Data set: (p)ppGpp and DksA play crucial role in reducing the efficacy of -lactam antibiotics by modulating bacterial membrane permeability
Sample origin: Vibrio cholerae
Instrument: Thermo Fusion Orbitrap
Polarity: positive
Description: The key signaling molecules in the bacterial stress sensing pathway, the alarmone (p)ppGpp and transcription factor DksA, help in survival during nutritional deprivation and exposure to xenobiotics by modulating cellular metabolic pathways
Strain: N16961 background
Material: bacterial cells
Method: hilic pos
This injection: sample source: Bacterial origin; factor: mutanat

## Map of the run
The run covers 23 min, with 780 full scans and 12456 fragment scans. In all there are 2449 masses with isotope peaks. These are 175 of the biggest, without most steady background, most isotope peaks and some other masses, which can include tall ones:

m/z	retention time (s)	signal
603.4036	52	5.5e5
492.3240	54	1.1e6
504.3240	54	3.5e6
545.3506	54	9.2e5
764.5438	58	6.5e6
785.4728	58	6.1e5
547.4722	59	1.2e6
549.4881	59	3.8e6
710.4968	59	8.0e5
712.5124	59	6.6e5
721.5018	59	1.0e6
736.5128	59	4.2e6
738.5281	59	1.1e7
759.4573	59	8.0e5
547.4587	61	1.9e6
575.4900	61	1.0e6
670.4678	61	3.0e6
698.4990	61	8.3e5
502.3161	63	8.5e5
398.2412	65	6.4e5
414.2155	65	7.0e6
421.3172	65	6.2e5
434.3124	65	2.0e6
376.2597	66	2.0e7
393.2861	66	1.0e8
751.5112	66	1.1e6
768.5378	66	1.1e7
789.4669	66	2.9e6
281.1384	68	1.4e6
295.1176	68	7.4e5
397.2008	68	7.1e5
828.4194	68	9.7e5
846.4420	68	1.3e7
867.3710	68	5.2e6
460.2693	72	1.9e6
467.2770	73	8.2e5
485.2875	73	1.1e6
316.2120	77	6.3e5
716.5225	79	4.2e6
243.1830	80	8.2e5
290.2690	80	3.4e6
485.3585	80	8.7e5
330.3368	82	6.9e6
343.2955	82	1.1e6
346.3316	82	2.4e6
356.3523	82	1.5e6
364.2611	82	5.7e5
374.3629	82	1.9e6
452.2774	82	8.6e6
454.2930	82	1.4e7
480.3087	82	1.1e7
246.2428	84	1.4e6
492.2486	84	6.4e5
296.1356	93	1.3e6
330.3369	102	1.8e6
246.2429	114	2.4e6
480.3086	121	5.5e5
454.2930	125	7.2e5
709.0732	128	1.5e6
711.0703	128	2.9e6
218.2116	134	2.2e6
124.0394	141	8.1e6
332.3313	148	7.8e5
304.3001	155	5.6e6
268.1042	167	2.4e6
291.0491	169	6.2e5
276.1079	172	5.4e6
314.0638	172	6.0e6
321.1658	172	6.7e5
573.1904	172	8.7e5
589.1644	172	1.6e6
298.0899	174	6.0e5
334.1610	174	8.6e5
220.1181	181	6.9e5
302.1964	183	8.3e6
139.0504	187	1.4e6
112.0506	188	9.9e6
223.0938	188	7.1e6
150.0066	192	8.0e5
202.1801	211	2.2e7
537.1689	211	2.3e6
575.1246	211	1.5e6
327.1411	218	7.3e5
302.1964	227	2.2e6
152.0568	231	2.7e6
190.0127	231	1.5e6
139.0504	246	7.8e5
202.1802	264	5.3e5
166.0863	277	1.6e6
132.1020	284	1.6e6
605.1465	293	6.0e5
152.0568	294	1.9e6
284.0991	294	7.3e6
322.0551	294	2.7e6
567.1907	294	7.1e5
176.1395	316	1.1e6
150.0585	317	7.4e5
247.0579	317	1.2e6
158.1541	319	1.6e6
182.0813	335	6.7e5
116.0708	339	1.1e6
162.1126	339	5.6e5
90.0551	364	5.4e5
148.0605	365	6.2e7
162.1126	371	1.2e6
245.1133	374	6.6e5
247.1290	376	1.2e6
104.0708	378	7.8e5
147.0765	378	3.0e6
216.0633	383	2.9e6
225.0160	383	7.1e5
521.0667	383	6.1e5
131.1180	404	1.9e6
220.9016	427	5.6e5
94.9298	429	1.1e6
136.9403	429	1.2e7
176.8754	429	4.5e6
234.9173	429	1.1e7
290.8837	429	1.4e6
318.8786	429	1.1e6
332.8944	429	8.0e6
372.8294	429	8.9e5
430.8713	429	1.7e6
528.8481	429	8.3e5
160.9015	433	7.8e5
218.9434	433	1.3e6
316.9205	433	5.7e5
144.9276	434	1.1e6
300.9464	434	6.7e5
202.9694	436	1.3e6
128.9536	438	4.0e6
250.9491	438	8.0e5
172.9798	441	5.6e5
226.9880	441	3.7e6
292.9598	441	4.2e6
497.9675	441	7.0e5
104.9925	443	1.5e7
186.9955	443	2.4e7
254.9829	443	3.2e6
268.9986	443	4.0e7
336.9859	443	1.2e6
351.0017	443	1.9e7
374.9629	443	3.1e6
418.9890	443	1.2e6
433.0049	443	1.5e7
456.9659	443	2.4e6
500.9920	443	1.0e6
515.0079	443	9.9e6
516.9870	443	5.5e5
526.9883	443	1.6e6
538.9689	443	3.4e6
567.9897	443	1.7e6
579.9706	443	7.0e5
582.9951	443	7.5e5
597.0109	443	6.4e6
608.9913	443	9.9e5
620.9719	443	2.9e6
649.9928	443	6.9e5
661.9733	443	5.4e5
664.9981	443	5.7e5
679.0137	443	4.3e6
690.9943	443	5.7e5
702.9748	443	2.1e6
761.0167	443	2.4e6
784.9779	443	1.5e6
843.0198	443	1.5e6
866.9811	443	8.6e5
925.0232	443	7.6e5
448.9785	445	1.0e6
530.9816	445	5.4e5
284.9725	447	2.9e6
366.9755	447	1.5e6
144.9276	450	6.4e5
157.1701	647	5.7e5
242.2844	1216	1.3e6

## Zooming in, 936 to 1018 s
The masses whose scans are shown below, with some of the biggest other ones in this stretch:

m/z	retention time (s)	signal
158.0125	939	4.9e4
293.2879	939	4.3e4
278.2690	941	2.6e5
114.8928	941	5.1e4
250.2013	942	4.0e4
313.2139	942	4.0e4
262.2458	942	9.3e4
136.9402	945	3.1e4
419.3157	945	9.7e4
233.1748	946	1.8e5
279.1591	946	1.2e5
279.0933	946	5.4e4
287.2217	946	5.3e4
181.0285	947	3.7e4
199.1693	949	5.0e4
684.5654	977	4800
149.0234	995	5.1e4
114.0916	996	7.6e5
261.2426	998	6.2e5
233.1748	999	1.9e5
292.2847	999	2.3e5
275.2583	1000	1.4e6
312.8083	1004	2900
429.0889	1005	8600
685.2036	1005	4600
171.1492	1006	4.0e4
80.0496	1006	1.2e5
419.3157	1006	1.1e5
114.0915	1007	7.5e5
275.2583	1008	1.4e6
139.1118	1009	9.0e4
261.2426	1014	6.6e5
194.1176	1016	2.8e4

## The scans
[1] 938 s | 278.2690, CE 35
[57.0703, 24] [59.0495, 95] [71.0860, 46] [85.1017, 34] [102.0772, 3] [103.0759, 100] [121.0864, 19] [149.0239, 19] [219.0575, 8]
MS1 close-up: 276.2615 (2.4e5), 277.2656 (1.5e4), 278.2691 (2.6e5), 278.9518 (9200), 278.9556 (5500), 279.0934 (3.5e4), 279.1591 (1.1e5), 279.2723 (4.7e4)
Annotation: [M+NH4]+ of C15H32O3; a weak lead is 1-[2-(2-methoxyethoxy)ethoxy]decane, CCCCCCCCCCOCCOCCOC or something close to it. Estimated probability 0.52. Likely class: Organooxygen compounds.
Peak assignments: 57.0703 = C4H9+ | 59.0495 = C3H7O+ | 71.0860 = C5H11+ | 85.1017 = C6H13+ | 103.0759 = C5H11O2+ | 121.0864 = C5H13O3+

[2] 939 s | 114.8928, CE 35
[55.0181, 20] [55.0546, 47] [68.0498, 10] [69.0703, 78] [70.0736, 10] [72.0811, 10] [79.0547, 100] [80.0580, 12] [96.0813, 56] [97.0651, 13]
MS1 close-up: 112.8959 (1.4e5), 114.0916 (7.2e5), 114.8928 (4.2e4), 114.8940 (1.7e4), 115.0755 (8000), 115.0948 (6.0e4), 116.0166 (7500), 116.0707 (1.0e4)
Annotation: No formula scored well. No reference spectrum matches. The spectrum may be mixed.

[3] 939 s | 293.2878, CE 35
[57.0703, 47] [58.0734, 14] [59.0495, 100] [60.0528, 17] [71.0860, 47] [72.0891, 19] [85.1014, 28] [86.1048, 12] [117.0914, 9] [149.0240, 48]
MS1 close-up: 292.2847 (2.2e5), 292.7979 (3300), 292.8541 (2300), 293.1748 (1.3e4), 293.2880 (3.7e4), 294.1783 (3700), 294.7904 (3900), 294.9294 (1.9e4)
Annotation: Ion C16H38NO3+, likely [M+NH4]+ of C16H34O3; structure open. What was isolated is the M+1 isotope of that ion. Estimated probability 0.89.

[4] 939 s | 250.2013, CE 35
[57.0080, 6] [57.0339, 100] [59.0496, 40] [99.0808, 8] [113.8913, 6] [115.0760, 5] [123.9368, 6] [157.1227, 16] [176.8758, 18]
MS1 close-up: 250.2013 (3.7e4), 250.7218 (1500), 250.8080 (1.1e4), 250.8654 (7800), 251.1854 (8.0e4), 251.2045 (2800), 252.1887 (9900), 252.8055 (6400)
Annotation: Best ion formula, uncertain: C12H28NO4+. Estimated probability 0.67.
Peak assignments: 57.0339 = C3H5O+ | 59.0496 = C3H7O+ | 99.0808 = C6H11O+ | 115.0760 = C6H11O2+ | 157.1227 = C9H17O2+
Possible structures for C12H24O4 [M+NH4]+ (probability): C=CCOCC(C)OCC(C)OCC(C)O: 0.31 | 2-[2-(2-prop-2-enoxypropoxy)propoxy]propan-1-ol, C=CCOC(C)COC(C)COC(C)CO: 0.05 | not listed: 0.64

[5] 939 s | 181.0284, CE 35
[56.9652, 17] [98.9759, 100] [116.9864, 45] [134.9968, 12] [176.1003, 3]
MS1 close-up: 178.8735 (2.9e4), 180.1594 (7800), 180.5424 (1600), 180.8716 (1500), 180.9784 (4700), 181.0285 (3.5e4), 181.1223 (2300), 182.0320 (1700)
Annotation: Likely inorganic or metal-containing ion. Estimated probability 0.80.

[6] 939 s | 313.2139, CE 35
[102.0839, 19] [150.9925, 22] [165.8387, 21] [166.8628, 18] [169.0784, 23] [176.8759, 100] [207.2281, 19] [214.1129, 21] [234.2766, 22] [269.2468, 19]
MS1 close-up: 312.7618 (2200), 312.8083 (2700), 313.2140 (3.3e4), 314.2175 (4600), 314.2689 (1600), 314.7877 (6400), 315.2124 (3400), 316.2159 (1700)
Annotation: The ion is C16H34KO3+. Another ion of the same compound would help confirm this. Much of the strong signal is not assigned to this ion.

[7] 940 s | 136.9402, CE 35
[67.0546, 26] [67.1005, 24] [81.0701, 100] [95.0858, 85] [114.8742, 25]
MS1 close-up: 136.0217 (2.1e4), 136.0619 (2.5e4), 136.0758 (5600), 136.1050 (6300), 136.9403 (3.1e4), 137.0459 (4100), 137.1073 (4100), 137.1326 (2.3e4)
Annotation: No formula scored well. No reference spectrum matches. The spectrum may be mixed.

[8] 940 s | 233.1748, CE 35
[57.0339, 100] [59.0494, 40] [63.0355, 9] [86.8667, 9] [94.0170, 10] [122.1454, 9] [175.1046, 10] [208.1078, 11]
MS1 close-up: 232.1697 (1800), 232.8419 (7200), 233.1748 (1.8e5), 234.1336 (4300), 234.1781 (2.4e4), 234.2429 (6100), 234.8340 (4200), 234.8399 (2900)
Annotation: Best ion formula, uncertain: C12H25O4+. Estimated probability 0.88.
Peak assignments: 57.0339 = C3H5O+ | 59.0494 = C3H7O+
Possible structures (probability): Tetrapropylene glycol, CC(O)COC(C)COC(C)COC(C)CO as [M+H-H2O]+: 0.04 | 3-[3-(3-prop-2-enoxypropoxy)propoxy]propan-1-ol, C=CCOCCCOCCCOCCCO as [M+H]+: 0.04 | CC=COC(C)COCC(C)OCC(C)O as [M+H]+ (in silico): 0.03 | not listed: 0.89

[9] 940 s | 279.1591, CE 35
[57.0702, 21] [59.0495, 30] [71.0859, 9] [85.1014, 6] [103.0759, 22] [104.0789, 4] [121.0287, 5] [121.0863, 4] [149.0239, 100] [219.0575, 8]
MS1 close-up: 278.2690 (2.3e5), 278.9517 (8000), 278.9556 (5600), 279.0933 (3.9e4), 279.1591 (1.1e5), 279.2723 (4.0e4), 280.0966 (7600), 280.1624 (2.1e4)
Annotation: Ranked ion formulas (unconfirmed): C16H23O4+, score 0.90. If right, neutral C16H22O4, [M+H]+. If C16H23O4+: fragment formulas: 149.0239 C8H5O3+, 121.0287 C7H5O2+, 103.0759 C5H11O2+, 85.1014 C6H13+, 71.0859 C5H11+, 59.0495 C3H7O+, 57.0702 C4H9+. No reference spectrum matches.

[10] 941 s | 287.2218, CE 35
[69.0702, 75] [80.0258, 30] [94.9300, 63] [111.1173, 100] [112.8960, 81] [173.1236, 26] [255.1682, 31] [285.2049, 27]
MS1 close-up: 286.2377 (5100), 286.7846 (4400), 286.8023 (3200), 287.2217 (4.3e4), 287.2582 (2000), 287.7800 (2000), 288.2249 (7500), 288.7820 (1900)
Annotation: Likely 2,2,4-Trimethyl-1,3-pentadienol diisobutyrate, CC(C)C(=O)OCC(C)(C)C(OC(=O)C(C)C)C(C)C (C16H30O4, [M+H]+).

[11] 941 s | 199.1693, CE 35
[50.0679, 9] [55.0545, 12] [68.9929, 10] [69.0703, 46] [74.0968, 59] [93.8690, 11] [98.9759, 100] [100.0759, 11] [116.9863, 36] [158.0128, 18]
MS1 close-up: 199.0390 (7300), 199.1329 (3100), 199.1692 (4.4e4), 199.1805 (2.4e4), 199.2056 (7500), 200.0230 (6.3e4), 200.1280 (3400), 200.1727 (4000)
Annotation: Best ion formula, uncertain: C12H23O2+. Much of the strong signal is not assigned to this ion. The spectrum may be mixed.

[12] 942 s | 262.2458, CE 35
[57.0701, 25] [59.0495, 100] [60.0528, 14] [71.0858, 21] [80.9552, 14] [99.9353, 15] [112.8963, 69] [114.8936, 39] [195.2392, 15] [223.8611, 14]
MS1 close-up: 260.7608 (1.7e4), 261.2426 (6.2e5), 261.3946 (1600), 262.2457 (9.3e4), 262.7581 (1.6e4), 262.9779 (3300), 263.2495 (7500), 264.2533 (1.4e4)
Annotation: The ion is C15H33O3+. What was isolated is the M+1 isotope of that ion.

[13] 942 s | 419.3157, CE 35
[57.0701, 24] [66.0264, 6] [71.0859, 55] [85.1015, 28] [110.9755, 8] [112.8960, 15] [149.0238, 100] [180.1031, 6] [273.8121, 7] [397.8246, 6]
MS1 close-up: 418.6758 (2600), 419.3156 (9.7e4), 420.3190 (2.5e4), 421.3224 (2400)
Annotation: Ranked ion formulas (unconfirmed): C26H43O4+, score 0.77. If right, neutral C26H42O4, [M+H]+. If C26H43O4+: fragments: 149.0238 C8H5O3+, 85.1015 C6H13+, 71.0859 C5H11+, 57.0701 C4H9+. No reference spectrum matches.

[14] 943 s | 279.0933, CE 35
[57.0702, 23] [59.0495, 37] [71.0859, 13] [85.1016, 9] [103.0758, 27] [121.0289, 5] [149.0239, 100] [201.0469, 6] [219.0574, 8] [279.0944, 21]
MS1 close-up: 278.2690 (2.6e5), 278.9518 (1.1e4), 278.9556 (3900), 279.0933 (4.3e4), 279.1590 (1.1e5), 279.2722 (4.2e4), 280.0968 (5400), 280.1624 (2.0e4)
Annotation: Best ion formula, uncertain: C18H16OP+. Much of the strong signal is not assigned to this ion. The spectrum may be mixed.

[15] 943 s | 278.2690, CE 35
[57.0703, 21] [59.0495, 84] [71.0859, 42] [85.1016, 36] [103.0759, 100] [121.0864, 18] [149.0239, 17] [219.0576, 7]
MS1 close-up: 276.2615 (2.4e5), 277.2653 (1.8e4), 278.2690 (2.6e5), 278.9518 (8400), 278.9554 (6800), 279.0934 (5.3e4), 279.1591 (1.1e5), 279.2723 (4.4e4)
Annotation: [M+NH4]+ of C15H32O3; a weak lead is 1-[2-(2-methoxyethoxy)ethoxy]decane, CCCCCCCCCCOCCOCCOC or something close to it. Estimated probability 0.52. Likely class: Organooxygen compounds.
Peak assignments: 57.0703 = C4H9+ | 59.0495 = C3H7O+ | 71.0859 = C5H11+ | 85.1016 = C6H13+ | 103.0759 = C5H11O2+ | 121.0864 = C5H13O3+

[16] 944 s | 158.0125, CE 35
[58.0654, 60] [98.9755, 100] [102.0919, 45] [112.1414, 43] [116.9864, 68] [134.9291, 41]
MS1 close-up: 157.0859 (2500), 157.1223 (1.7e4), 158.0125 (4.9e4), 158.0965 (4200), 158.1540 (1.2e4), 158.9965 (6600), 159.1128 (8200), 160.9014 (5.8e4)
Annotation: Likely inorganic or metal-containing ion. Estimated probability 0.80.

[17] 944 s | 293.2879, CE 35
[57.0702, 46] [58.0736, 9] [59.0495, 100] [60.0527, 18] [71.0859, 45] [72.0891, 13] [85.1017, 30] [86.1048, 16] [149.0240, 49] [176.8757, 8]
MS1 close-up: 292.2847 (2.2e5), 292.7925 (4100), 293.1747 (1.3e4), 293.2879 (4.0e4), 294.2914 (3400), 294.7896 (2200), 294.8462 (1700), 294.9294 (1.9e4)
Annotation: Ion C16H38NO3+, likely [M+NH4]+ of C16H34O3; structure open. What was isolated is the M+1 isotope of that ion. Estimated probability 0.89.

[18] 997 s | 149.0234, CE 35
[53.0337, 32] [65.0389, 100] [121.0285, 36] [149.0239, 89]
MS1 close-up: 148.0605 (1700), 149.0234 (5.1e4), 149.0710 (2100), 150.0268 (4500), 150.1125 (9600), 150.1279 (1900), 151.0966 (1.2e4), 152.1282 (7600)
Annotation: The ion is C8H5O3+. Possibly formed in the source. Estimated probability 1.00.
Peak assignments: 65.0389 = C5H5+ | 121.0285 = C7H5O2+ | 149.0239 = C8H5O3+ precursor

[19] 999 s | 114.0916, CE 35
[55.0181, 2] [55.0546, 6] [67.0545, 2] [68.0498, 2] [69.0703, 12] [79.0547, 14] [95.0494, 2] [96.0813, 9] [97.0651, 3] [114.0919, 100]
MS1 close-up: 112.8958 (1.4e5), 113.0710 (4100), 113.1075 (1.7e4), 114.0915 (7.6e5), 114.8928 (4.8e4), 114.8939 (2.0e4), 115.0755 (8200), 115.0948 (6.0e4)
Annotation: The ion is C6H12NO+. Estimated probability 1.00.
Peak assignments: 55.0181 = C3H3O+ | 55.0546 = C4H7+ | 67.0545 = C5H7+ | 68.0498 = C4H6N+ | 69.0703 = C5H9+ | 79.0547 = C6H7+ | 96.0813 = C6H10N+ | 97.0651 = C6H9O+ | 114.0919 = C6H12NO+ precursor

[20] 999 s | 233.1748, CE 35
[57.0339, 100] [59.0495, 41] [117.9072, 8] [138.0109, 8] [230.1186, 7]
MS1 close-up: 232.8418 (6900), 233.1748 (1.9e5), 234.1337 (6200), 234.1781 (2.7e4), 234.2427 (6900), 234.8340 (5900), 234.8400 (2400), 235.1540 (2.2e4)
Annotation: The ion is C12H25O4+. Estimated probability 0.93.
Peak assignments: 57.0339 = C3H5O+ | 59.0495 = C3H7O+
Possible structures (probability): 3-[3-(3-prop-2-enoxypropoxy)propoxy]propan-1-ol, C=CCOCCCOCCCOCCCO as [M+H]+: 0.07 | Tetrapropylene glycol, CC(O)COC(C)COC(C)COC(C)CO as [M+H-H2O]+: 0.07 | CC=COC(C)COCC(C)OCC(C)O as [M+H]+ (in silico): 0.04 | not listed: 0.82

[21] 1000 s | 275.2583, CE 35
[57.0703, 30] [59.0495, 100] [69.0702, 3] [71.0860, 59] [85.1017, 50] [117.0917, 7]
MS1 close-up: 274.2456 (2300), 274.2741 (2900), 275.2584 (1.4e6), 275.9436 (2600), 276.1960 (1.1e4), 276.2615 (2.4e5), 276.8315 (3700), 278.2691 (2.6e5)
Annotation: Ion C16H35O3+, likely [M+H]+ of C16H34O3; structure open. Estimated probability 0.99.
Peak assignments: 57.0703 = C4H9+ | 59.0495 = C3H7O+ | 71.0860 = C5H11+ | 85.1017 = C6H13+ | 117.0917 = C6H13O2+
Possible structures for C16H34O3 [M+H]+ (probability): 1-(1-decoxypropan-2-yloxy)propan-2-ol, CCCCCCCCCCOCC(C)OCC(C)O: 0.11 | CC(C)CCCC(C)CCOCC(C)OCC(C)O (in silico): 0.08 | not listed: 0.81

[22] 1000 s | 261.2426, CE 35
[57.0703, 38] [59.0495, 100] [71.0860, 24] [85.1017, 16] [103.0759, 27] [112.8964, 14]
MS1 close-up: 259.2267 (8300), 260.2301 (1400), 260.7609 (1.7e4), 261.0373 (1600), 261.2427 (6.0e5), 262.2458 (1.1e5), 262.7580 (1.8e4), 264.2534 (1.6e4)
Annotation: Ion C15H33O3+, likely [M+H]+ of C15H32O3; structure open. Estimated probability 0.97. Likely class: Organooxygen compounds.
Peak assignments: 57.0703 = C4H9+ | 59.0495 = C3H7O+ | 71.0860 = C5H11+ | 85.1017 = C6H13+ | 103.0759 = C5H11O2+
Possible structures for C15H32O3 [M+H]+ (probability): 1-[2-(2-methoxyethoxy)ethoxy]decane, CCCCCCCCCCOCCOCCOC: 0.45 | not listed: 0.55

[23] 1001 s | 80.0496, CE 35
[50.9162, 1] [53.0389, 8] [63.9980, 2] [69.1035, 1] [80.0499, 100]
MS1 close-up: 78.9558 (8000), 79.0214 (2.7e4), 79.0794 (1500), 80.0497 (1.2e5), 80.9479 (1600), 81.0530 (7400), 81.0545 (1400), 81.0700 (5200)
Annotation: The ion is C5H6N+. Estimated probability 0.98.
Peak assignments: 53.0389 = C4H5+ | 80.0499 = C5H6N+ precursor

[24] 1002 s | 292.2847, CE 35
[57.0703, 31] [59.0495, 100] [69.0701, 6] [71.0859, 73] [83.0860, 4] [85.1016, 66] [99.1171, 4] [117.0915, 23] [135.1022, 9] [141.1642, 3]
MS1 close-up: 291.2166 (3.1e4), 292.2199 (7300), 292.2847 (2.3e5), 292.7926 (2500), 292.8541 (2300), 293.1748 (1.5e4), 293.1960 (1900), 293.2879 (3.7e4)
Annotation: Ion C16H38NO3+, likely [M+NH4]+ of C16H34O3; structure open. Estimated probability 0.95.
Peak assignments: 57.0703 = C4H9+ | 59.0495 = C3H7O+ | 69.0701 = C5H9+ | 71.0859 = C5H11+ | 85.1016 = C6H13+ | 117.0915 = C6H13O2+ | 135.1022 = C6H15O3+

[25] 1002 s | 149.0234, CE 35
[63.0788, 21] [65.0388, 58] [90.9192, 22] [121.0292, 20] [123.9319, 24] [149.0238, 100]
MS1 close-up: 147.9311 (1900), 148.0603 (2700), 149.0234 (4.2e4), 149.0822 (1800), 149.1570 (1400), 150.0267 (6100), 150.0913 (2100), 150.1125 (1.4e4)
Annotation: The ion is C8H5O3+. Estimated probability 1.00.
Peak assignments: 65.0388 = C5H5+ | 121.0292 = C7H5O2+ | 149.0238 = C8H5O3+ precursor

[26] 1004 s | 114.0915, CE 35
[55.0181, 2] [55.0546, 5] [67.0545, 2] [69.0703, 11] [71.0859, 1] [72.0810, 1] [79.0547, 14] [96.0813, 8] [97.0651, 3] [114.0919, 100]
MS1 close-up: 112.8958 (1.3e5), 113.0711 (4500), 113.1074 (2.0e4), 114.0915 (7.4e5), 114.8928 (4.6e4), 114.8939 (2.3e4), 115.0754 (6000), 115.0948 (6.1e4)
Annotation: The ion is C6H12NO+. Estimated probability 1.00.
Peak assignments: 55.0181 = C3H3O+ | 55.0546 = C4H7+ | 67.0545 = C5H7+ | 69.0703 = C5H9+ | 71.0859 = C5H11+ | 72.0810 = C4H10N+ | 79.0547 = C6H7+ | 96.0813 = C6H10N+ | 97.0651 = C6H9O+ | 114.0919 = C6H12NO+ precursor

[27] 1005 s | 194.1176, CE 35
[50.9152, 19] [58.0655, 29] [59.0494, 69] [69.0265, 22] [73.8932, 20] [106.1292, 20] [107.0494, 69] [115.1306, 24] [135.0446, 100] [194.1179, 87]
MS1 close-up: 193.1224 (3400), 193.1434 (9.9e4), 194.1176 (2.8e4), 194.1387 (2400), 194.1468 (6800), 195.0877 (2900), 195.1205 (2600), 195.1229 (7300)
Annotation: The ion is C11H16NO2+. Estimated probability 1.00.
Peak assignments: 58.0655 = C3H8N+ | 59.0494 = C3H7O+ | 107.0494 = C7H7O+ | 135.0446 = C8H7O2+ | 194.1179 = C11H16NO2+ precursor
Possible structures for C11H16NO2 [M]+ (probability): (4-carboxyphenyl)methyl-trimethylazanium, C[N+](C)(C)Cc1ccc(C(=O)O)cc1: 0.33 | not listed: 0.67

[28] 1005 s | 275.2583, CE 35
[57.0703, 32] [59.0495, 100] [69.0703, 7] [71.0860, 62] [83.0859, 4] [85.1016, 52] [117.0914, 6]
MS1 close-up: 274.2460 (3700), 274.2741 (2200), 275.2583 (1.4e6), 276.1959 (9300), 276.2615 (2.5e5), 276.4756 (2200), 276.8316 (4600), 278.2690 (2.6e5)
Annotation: Ion C16H35O3+, likely [M+H]+ of C16H34O3; structure open. Estimated probability 0.99.
Peak assignments: 57.0703 = C4H9+ | 59.0495 = C3H7O+ | 69.0703 = C5H9+ | 71.0860 = C5H11+ | 85.1016 = C6H13+ | 117.0914 = C6H13O2+
Possible structures for C16H34O3 [M+H]+ (probability): 1-(1-decoxypropan-2-yloxy)propan-2-ol, CCCCCCCCCCOCC(C)OCC(C)O: 0.11 | CC(C)CCCC(C)CCOCC(C)OCC(C)O (in silico): 0.08 | not listed: 0.81

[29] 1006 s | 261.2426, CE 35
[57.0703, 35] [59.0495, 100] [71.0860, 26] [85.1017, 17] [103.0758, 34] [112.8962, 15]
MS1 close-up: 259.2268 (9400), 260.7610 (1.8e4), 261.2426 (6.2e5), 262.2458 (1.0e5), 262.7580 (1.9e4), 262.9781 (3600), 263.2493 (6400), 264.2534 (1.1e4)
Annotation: Ion C15H33O3+, likely [M+H]+ of C15H32O3; structure open. Estimated probability 0.97. Likely class: Organooxygen compounds.
Peak assignments: 57.0703 = C4H9+ | 59.0495 = C3H7O+ | 71.0860 = C5H11+ | 85.1017 = C6H13+ | 103.0758 = C5H11O2+
Possible structures for C15H32O3 [M+H]+ (probability): 1-[2-(2-methoxyethoxy)ethoxy]decane, CCCCCCCCCCOCCOCCOC: 0.45 | not listed: 0.55

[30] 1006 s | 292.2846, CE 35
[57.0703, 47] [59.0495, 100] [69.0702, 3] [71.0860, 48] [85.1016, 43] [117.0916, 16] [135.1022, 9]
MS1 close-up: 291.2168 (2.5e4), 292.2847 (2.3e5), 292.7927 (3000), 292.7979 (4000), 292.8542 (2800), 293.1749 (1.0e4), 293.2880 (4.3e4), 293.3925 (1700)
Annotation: Ion C16H38NO3+, likely [M+NH4]+ of C16H34O3; structure open. Estimated probability 0.95.
Peak assignments: 57.0703 = C4H9+ | 59.0495 = C3H7O+ | 71.0860 = C5H11+ | 85.1016 = C6H13+ | 117.0916 = C6H13O2+ | 135.1022 = C6H15O3+

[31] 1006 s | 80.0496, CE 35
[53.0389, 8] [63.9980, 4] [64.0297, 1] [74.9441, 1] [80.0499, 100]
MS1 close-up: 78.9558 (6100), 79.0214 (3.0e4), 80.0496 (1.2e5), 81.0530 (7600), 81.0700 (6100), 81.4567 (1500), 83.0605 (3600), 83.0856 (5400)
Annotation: The ion is C5H6N+. Possibly formed in the source. Estimated probability 1.00.
Peak assignments: 53.0389 = C4H5+ | 80.0499 = C5H6N+ precursor

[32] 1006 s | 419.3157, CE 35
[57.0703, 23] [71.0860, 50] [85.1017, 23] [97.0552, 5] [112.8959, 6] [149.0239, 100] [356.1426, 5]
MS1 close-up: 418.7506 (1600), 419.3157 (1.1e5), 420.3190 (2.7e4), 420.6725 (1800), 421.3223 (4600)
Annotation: Precursor ion composition C26H43O4+; no structure assigned.
Peak assignments: 57.0703 = C4H9+ | 71.0860 = C5H11+ | 85.1017 = C6H13+ | 149.0239 = C8H5O3+

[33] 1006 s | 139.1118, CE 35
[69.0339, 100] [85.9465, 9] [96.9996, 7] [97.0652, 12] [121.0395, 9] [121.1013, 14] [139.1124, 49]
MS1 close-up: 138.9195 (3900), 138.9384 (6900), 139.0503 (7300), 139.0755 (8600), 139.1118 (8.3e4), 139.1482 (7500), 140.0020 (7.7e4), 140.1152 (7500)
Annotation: The ion is C9H15O+. Estimated probability 0.99.
Peak assignments: 69.0339 = C4H5O+ | 97.0652 = C6H9O+ | 121.1013 = C9H13+ | 139.1124 = C9H15O+ precursor

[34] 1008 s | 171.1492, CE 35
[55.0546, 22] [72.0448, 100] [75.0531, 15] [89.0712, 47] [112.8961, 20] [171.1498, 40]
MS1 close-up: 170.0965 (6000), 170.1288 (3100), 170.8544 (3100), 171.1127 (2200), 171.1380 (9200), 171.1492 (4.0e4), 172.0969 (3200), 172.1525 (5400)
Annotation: Ion C9H19N2O+, likely [M+H]+ of C9H18N2O; structure open. Estimated probability 0.95.
Peak assignments: 55.0546 = C4H7+ | 72.0448 = C3H6NO+ | 89.0712 = C3H9N2O+ | 171.1498 = C9H19N2O+ precursor
Possible structures for C9H18N2O [M+H]+ (probability): 3-Cyclohexyl-1,1-dimethylurea, CN(C)C(=O)NC1CCCCC1: 0.25 | not listed: 0.75

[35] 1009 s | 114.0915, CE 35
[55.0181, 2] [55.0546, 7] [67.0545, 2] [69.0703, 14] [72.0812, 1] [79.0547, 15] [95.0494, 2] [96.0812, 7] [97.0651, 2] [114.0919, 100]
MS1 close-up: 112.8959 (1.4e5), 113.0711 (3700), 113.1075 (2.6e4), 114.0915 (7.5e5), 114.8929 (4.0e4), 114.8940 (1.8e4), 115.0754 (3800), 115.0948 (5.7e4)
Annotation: The ion is C6H12NO+. Estimated probability 1.00.
Peak assignments: 55.0181 = C3H3O+ | 55.0546 = C4H7+ | 67.0545 = C5H7+ | 69.0703 = C5H9+ | 72.0812 = C4H10N+ | 79.0547 = C6H7+ | 96.0812 = C6H10N+ | 97.0651 = C6H9O+ | 114.0919 = C6H12NO+ precursor

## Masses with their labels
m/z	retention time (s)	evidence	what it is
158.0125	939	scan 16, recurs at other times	probably an inorganic or metal-containing ion (perhaps background, or a peak's tail)
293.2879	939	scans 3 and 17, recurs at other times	perhaps an isotope peak of C16H38NO3+ (perhaps background, or a peak's tail)
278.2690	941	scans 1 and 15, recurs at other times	tentatively 1-[2-(2-methoxyethoxy)ethoxy]decane or an isomer, C15H32O3 [M+NH4]+, usually a lab contaminant (perhaps background, or a peak's tail)
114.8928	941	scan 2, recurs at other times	unknown (perhaps background, or a peak's tail)
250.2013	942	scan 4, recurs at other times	tentatively C12H28NO4+ (perhaps background, or a peak's tail)
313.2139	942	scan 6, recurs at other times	probably C16H34KO3+ (the spectrum may be mixed) (perhaps background, or a peak's tail)
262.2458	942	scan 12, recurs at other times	perhaps an isotope peak of C15H33O3+ (perhaps background, or a peak's tail)
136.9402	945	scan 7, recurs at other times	unknown (perhaps background, or a peak's tail)
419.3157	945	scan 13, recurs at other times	unknown (perhaps background, or a peak's tail)
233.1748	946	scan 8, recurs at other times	tentatively C12H25O4+ (perhaps background, or a peak's tail)
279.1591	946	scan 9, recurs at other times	unknown (perhaps background, or a peak's tail)
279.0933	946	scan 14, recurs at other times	tentatively C18H16OP+ (the spectrum may be mixed) (perhaps background, or a peak's tail)
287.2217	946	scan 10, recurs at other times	likely 2,2,4-Trimethyl-1,3-pentadienol diisobutyrate, C16H30O4 [M+H]+, usually a lab contaminant (perhaps background, or a peak's tail)
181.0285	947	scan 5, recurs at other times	probably an inorganic or metal-containing ion (perhaps background, or a peak's tail)
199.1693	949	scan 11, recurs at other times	tentatively C12H23O2+ (the spectrum may be mixed) (perhaps background, or a peak's tail)
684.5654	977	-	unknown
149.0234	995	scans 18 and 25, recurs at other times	C8H5O3+ (perhaps background, or a peak's tail)
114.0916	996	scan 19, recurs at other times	C6H12NO+ (perhaps background, or a peak's tail)
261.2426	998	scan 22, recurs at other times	probably C15H32O3 [M+H]+ (perhaps background, or a peak's tail)
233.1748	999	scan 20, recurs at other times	C12H25O4+ (perhaps background, or a peak's tail)
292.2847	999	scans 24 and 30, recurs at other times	probably C16H34O3 [M+NH4]+ (perhaps background, or a peak's tail)
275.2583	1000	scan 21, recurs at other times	probably C16H34O3 [M+H]+ (perhaps background, or a peak's tail)
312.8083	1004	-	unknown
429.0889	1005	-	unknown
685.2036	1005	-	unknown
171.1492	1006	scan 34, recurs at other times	probably C9H18N2O [M+H]+ (perhaps background, or a peak's tail)
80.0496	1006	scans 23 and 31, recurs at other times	C5H6N+ (perhaps background, or a peak's tail)
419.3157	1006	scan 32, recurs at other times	C26H43O4+ (perhaps background, or a peak's tail)
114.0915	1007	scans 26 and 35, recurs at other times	C6H12NO+ (perhaps background, or a peak's tail)
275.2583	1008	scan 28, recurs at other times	probably C16H34O3 [M+H]+ (perhaps background, or a peak's tail)
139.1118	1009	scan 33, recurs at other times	C9H15O+ (perhaps background, or a peak's tail)
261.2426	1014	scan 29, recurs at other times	probably C15H32O3 [M+H]+ (perhaps background, or a peak's tail)
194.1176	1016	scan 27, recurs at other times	C11H16NO2+ (perhaps background, or a peak's tail)